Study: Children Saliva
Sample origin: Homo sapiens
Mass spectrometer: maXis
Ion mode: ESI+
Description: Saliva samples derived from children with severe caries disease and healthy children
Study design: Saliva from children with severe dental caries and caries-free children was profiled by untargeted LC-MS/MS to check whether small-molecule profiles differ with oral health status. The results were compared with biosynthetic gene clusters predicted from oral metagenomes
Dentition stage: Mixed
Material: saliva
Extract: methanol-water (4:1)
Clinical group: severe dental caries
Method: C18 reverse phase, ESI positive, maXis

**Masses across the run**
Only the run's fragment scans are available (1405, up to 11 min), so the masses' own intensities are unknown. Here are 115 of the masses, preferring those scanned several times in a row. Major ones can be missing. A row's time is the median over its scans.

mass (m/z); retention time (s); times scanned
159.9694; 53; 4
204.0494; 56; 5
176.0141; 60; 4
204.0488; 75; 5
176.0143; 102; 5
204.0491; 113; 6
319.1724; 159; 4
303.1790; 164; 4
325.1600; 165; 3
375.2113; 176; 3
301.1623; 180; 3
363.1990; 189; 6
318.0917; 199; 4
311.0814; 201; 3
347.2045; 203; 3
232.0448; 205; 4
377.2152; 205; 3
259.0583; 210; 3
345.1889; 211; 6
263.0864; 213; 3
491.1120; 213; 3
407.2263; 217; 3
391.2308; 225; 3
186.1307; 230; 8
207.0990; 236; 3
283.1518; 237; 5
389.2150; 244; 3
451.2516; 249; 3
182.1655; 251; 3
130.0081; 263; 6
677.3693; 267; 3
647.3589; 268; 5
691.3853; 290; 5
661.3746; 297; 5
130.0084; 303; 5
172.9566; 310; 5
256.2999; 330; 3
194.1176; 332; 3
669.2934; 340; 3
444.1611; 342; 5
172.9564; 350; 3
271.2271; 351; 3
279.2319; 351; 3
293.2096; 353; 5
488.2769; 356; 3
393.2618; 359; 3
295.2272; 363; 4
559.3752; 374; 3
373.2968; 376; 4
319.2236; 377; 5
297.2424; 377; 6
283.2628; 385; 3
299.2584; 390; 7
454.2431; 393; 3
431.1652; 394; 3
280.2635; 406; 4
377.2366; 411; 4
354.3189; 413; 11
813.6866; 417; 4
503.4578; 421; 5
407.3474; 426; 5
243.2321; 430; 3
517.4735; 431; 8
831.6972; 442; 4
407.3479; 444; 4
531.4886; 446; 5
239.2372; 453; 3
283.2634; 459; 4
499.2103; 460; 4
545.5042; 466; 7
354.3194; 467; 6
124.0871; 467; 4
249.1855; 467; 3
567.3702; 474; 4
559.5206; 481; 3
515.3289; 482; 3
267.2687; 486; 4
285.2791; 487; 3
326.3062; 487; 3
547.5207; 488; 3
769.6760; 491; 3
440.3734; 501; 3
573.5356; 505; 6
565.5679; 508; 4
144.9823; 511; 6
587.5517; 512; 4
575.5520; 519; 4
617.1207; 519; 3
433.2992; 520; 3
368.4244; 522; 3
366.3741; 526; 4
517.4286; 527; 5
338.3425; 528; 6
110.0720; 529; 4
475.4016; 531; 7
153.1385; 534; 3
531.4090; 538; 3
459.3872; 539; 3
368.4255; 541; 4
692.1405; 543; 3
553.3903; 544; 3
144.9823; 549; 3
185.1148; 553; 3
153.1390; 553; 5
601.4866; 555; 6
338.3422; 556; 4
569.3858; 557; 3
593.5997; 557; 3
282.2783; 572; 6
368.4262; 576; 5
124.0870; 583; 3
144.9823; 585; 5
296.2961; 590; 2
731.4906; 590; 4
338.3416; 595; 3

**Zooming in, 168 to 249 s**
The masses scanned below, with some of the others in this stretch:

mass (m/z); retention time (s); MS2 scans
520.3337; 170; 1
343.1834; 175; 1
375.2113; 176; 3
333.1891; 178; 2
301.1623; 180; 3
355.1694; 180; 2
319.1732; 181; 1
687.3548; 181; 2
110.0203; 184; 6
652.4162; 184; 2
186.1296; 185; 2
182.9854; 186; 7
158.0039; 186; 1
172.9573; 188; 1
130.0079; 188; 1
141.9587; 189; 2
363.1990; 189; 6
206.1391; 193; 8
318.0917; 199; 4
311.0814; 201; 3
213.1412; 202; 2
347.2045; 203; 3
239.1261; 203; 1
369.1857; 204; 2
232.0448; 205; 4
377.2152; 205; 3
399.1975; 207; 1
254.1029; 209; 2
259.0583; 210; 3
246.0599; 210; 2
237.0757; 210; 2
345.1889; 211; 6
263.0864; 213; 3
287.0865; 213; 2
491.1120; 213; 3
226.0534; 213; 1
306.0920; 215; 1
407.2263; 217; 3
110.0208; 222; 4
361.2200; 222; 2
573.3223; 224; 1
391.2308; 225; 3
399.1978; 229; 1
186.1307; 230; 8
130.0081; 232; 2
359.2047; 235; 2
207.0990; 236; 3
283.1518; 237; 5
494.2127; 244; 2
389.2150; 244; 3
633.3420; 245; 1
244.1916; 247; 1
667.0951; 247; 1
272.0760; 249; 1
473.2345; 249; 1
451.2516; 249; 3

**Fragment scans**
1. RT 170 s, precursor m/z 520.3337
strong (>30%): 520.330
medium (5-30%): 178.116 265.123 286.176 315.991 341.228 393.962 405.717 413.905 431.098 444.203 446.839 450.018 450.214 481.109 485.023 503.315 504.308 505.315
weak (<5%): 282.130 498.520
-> Tentative composition C22H50NO12+. A better scan would help confirm this.

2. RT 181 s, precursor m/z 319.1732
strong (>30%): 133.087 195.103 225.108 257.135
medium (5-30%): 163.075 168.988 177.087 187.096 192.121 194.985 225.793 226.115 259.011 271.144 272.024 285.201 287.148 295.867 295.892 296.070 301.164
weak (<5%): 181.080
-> Tentative composition C11H23N6O5+. Another ion of the same compound would help confirm this. Confidence 0.69.
Peaks: m/z 133.087 C6H13O3+; m/z 177.087 C6H13N2O4+; m/z 225.108 C8H13N6O2+; m/z 226.115 C5H16N5O5+; m/z 257.135 C9H17N6O3+

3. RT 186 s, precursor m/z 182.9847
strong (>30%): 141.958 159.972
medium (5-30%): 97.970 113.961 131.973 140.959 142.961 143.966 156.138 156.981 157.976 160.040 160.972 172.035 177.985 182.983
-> Likely inorganic or metal-containing ion. Confidence 0.80.

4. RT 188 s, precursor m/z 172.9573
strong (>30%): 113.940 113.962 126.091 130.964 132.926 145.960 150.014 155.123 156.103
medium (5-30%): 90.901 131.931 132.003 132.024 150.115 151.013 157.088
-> Likely inorganic or metal-containing ion. A better scan would help confirm this. Confidence 0.73.

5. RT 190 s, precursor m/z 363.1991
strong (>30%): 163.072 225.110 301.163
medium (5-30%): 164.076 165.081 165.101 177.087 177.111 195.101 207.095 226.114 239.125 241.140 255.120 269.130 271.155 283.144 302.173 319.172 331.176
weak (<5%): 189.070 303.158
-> C13H27N6O6+; most likely C13H26N6O6 as [M+H]+. No structure assigned. Confidence 0.78.
Structure candidates for C13H26N6O6 [M+H]+, most likely first: 0.51 COCN(CO)c1nc(N(CO)COC)nc(N(COC)COC)n1; 0.08 COCN(COC)c1nc(N(CO)CO)nc(N(COC)COC)n1; 0.41 something else
Peaks: m/z 177.111 C8H17O4+; m/z 225.110 C10H15N3O3+•; m/z 239.125 C11H17N3O3+•; m/z 301.163 C11H21N6O4+; m/z 319.172 C11H23N6O5+

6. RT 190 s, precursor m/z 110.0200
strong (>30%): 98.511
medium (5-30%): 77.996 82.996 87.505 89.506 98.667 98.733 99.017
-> Likely inorganic or metal-containing ion. A better scan would help confirm this. Confidence 0.79.

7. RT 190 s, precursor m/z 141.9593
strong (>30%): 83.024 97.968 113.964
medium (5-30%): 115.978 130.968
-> Precursor loses CO to 113.964, CO2 to 97.968.

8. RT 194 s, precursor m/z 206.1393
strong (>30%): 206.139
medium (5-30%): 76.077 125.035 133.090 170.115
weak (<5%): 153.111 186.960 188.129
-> Ion formula C9H20NO4+; adduct and structure open.

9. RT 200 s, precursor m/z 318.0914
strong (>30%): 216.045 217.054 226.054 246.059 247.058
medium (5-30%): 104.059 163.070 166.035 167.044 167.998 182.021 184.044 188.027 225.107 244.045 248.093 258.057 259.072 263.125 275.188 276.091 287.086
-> Ranked ion formulas (unconfirmed): C15H16N3O3S+ 0.64. Top candidate: [M+H]+ of C15H15N3O3S. Assuming C15H16N3O3S+: fragments: 258.057 C14H12NO2S+, 246.059 C13H12NO2S+, 226.054 C10H12NO3S+, 188.027 C9H6N3S+, 184.044 C8H10NO2S+, 167.044 C7H7N2O3+.

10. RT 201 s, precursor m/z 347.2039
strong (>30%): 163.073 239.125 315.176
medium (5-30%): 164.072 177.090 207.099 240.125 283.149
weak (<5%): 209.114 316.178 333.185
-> Tentatively COCNc1nc(N(COC)COC)nc(N(COC)COC)n1 (C13H26N6O5, [M+H]+). Confidence 0.68.
Structure candidates for C13H26N6O5 [M+H]+, most likely first: 0.68 COCNc1nc(N(COC)COC)nc(N(COC)COC)n1; 0.32 something else
Peaks: m/z 163.073 C6H7N6+; m/z 207.099 C10H13N3O2+•; m/z 209.114 C7H17N2O5+; m/z 239.125 C11H17N3O3+•; m/z 283.149 C11H19N6O3+; m/z 315.176 C12H23N6O4+

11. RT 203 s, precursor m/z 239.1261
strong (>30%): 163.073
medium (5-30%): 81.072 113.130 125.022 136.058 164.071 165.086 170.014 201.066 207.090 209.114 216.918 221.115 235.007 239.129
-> Tentative composition C11H20NaO4+. A better scan would help confirm this. Confidence 0.87.
Peaks: m/z 163.073 C8H12NaO2+; m/z 209.114 C10H18NaO3+; m/z 221.115 C11H18NaO3+

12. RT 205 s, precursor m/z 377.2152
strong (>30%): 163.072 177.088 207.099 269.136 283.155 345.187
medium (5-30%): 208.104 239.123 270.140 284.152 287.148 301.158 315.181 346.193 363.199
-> [M+H]+ of C14H28N6O6; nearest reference COCN(CO)c1nc(N(COC)COC)nc(N(COC)COC)n1, or a close isomer.
Peaks: m/z 239.123 C8H19N2O6+; m/z 269.136 C12H19N3O4+•

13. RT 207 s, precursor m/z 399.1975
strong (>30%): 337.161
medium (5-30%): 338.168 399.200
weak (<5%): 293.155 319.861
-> Elutes with scan 12, and the two masses fit one molecule, C14H28N6O6, as [M+H]+ there and [M+Na]+ here. The ion is then C14H28N6NaO6+.

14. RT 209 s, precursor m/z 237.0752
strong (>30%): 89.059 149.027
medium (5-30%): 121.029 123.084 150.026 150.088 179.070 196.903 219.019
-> C12H13O5+; most likely C12H12O5 as [M+H]+. No structure assigned. A better scan would help confirm this. Confidence 0.81.
Peaks: m/z 89.059 C4H9O2+; m/z 121.029 C7H5O2+; m/z 179.070 C10H11O3+

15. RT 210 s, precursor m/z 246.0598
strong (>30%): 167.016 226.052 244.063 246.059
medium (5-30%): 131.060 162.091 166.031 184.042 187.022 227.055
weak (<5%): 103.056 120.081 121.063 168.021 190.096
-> [M+H]+ of C10H12FNO3S, probably 4-(2-acetamidoethyl)benzenesulfonyl fluoride, CC(=O)NCCc1ccc(S(=O)(=O)F)cc1. Confidence 0.72.
Structure candidates for C10H12FNO3S [M+H]+, most likely first: 0.72 4-(2-acetamidoethyl)benzenesulfonyl fluoride, CC(=O)NCCc1ccc(S(=O)(=O)F)cc1; 0.28 something else
Peaks: m/z 103.056 C5H8FO+; m/z 166.031 C8H8NOS+; m/z 184.042 C8H10NO2S+; m/z 187.022 C8H8FO2S+ (*CCc1ccc(S(=O)(=O)F)cc1); m/z 226.052 C10H12NO3S+; m/z 246.059 precursor

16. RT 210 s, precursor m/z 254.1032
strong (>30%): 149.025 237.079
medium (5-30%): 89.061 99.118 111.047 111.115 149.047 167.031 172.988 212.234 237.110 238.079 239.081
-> Comes out with scan 14, and the two masses fit one molecule, C12H12O5, as [M+H]+ there and [M+NH4]+ here. That would make the ion C12H16NO5+.

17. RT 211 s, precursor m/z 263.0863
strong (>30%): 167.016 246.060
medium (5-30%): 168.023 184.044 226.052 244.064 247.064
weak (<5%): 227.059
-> Elutes with scan 15, and the two masses fit one molecule, C10H12FNO3S, as [M+H]+ there and [M+NH4]+ here. [M+NH4]+ of C10H12FNO3S, probably 4-(2-acetamidoethyl)benzenesulfonyl fluoride, CC(=O)NCCc1ccc(S(=O)(=O)F)cc1. Confidence 0.74.
Structure candidates for C10H12FNO3S [M+NH4]+, most likely first: 0.74 4-(2-acetamidoethyl)benzenesulfonyl fluoride, CC(=O)NCCc1ccc(S(=O)(=O)F)cc1; 0.26 something else
Peaks: m/z 246.060 C10H13FNO3S+

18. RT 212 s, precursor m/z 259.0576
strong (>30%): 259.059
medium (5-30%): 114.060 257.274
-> Comes out with scan 14, and the two masses fit one molecule, C12H12O5, as [M+H]+ there and [M+Na]+ here. So this ion is probably C12H12NaO5+.

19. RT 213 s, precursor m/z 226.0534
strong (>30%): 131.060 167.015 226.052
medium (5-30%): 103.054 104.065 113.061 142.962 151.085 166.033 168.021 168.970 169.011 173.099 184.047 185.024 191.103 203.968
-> Tentative composition C10H12NO3S+. A better scan would help confirm this.

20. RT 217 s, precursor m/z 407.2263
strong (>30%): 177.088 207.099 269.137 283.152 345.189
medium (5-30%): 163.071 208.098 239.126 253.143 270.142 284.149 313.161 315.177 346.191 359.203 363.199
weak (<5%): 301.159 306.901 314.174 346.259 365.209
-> Tentative composition C15H31N6O7+. Confidence 0.63.
Structure candidates for C15H30N6O7 [M+H]+, most likely first: 0.26 COCOCN(COC)c1nc(N(CO)COC)nc(N(COC)COC)n1; 0.74 something else
Peaks: m/z 163.071 C5H11N2O4+; m/z 283.152 C13H21N3O4+•; m/z 313.161 C12H21N6O4+; m/z 315.177 C12H23N6O4+; m/z 345.189 C13H25N6O5+; m/z 359.203 C14H27N6O5+; m/z 363.199 C13H27N6O6+

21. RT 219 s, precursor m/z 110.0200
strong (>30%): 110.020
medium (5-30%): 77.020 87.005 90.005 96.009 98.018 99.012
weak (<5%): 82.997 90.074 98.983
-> Likely inorganic or metal-containing ion. A better scan would help confirm this. Confidence 0.78.

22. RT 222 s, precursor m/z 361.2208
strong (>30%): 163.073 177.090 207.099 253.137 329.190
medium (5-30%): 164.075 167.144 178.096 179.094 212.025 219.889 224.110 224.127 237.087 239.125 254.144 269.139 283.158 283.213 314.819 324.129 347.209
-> C14H29N6O5+; most likely C14H28N6O5 as [M+H]+. No structure assigned. Confidence 0.75. Likely class: Organonitrogen compounds.
Peaks: m/z 163.073 C6H7N6+; m/z 239.125 C11H17N3O3+•; m/z 254.144 C7H20N5O5+

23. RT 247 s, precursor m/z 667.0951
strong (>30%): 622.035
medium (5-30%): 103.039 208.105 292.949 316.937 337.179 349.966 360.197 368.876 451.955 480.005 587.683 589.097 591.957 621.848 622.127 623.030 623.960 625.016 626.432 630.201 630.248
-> Precursor loses C2H7N to 622.035. By mass alone: 103.039 C4H7O3+.

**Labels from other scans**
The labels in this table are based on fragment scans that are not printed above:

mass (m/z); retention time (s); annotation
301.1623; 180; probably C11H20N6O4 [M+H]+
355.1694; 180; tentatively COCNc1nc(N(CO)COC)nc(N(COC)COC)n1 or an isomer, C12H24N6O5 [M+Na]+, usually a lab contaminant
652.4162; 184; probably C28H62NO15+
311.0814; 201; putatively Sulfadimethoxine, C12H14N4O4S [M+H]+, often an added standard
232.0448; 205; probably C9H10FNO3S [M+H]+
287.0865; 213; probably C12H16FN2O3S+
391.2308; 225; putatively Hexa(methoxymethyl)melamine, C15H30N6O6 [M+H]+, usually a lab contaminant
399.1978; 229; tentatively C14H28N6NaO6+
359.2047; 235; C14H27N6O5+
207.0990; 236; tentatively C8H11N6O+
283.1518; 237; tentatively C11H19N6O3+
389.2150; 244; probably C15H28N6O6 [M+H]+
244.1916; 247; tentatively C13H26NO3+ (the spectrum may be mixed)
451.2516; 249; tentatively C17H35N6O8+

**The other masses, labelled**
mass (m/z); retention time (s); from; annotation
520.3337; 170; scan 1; tentatively C22H50NO12+
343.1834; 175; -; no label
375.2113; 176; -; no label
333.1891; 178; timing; probably [M+H]+ of the molecule that gives 355.1694 (tentatively COCNc1nc(N(CO)COC)nc(N(COC)COC)n1 or an isomer), usually a lab contaminant
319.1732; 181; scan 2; tentatively C11H23N6O5+
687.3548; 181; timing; probably [2M+Na]+ of the molecule that gives 355.1694 (tentatively COCNc1nc(N(CO)COC)nc(N(COC)COC)n1 or an isomer), usually a lab contaminant
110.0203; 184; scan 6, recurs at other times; probably an inorganic or metal-containing ion (perhaps background, or a peak's tail)
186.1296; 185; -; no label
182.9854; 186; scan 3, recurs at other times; probably an inorganic or metal-containing ion (perhaps background, or a peak's tail)
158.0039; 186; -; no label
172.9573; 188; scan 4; probably an inorganic or metal-containing ion
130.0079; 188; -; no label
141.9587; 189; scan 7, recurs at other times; no label (perhaps background, or a peak's tail)
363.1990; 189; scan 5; probably C13H26N6O6 [M+H]+
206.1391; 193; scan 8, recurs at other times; probably C9H20NO4+ (perhaps background, or a peak's tail)
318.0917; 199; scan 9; no label
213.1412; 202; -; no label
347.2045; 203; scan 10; tentatively COCNc1nc(N(COC)COC)nc(N(COC)COC)n1, C13H26N6O5 [M+H]+, usually a lab contaminant
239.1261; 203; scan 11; tentatively C11H20NaO4+
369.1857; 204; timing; probably [M+Na]+ of the molecule that gives 347.2045 (tentatively COCNc1nc(N(COC)COC)nc(N(COC)COC)n1), usually a lab contaminant
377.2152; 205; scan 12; tentatively COCN(CO)c1nc(N(COC)COC)nc(N(COC)COC)n1 or an isomer, C14H28N6O6 [M+H]+, usually a lab contaminant
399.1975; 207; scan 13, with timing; probably [M+Na]+ of the molecule that gives 377.2152 (tentatively COCN(CO)c1nc(N(COC)COC)nc(N(COC)COC)n1 or an isomer), usually a lab contaminant
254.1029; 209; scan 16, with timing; probably [M+NH4]+ of the molecule that gives 237.0757 (C12H12O5)
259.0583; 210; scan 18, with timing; probably [M+Na]+ of the molecule that gives 237.0757 (C12H12O5)
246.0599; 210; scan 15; likely 4-(2-acetamidoethyl)benzenesulfonyl fluoride, C10H12FNO3S [M+H]+
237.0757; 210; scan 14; probably C12H12O5 [M+H]+
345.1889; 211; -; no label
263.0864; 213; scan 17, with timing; probably [M+NH4]+ of the molecule that gives 246.0599 (likely 4-(2-acetamidoethyl)benzenesulfonyl fluoride)
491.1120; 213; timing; probably [2M+H]+ of the molecule that gives 246.0599 (likely 4-(2-acetamidoethyl)benzenesulfonyl fluoride)
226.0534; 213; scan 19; tentatively C10H12NO3S+
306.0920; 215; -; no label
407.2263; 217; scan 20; tentatively C15H31N6O7+
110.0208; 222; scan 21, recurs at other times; probably an inorganic or metal-containing ion (perhaps background, or a peak's tail)
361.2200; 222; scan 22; probably C14H28N6O5 [M+H]+
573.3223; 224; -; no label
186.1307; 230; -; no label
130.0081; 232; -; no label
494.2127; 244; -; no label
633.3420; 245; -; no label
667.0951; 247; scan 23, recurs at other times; no label (perhaps background, or a peak's tail)
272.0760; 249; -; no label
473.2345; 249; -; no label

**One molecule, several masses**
- At 180 s, 3 masses probably come from one molecule, tentatively COCNc1nc(N(CO)COC)nc(N(COC)COC)n1 or an isomer (C12H24N6O5), usually a lab contaminant: 355.1694 [M+Na]+, 333.1891 [M+H]+ and 687.3548 [2M+Na]+.
- At 203 s, 2 masses probably come from one molecule, tentatively COCNc1nc(N(COC)COC)nc(N(COC)COC)n1 (C13H26N6O5), usually a lab contaminant: 347.2045 [M+H]+ and 369.1857 [M+Na]+.
- At 205 s, 2 masses probably come from one molecule, tentatively COCN(CO)c1nc(N(COC)COC)nc(N(COC)COC)n1 or an isomer (C14H28N6O6), usually a lab contaminant: 377.2152 [M+H]+ and 399.1975 [M+Na]+.
- At 210 s, 3 masses probably come from one molecule, likely 4-(2-acetamidoethyl)benzenesulfonyl fluoride (C10H12FNO3S): 246.0599 [M+H]+, 263.0864 [M+NH4]+ and 491.1120 [2M+H]+.
- At 210 s, 3 masses probably come from one molecule, C12H12O5: 237.0757 [M+H]+, 259.0583 [M+Na]+ and 254.1029 [M+NH4]+.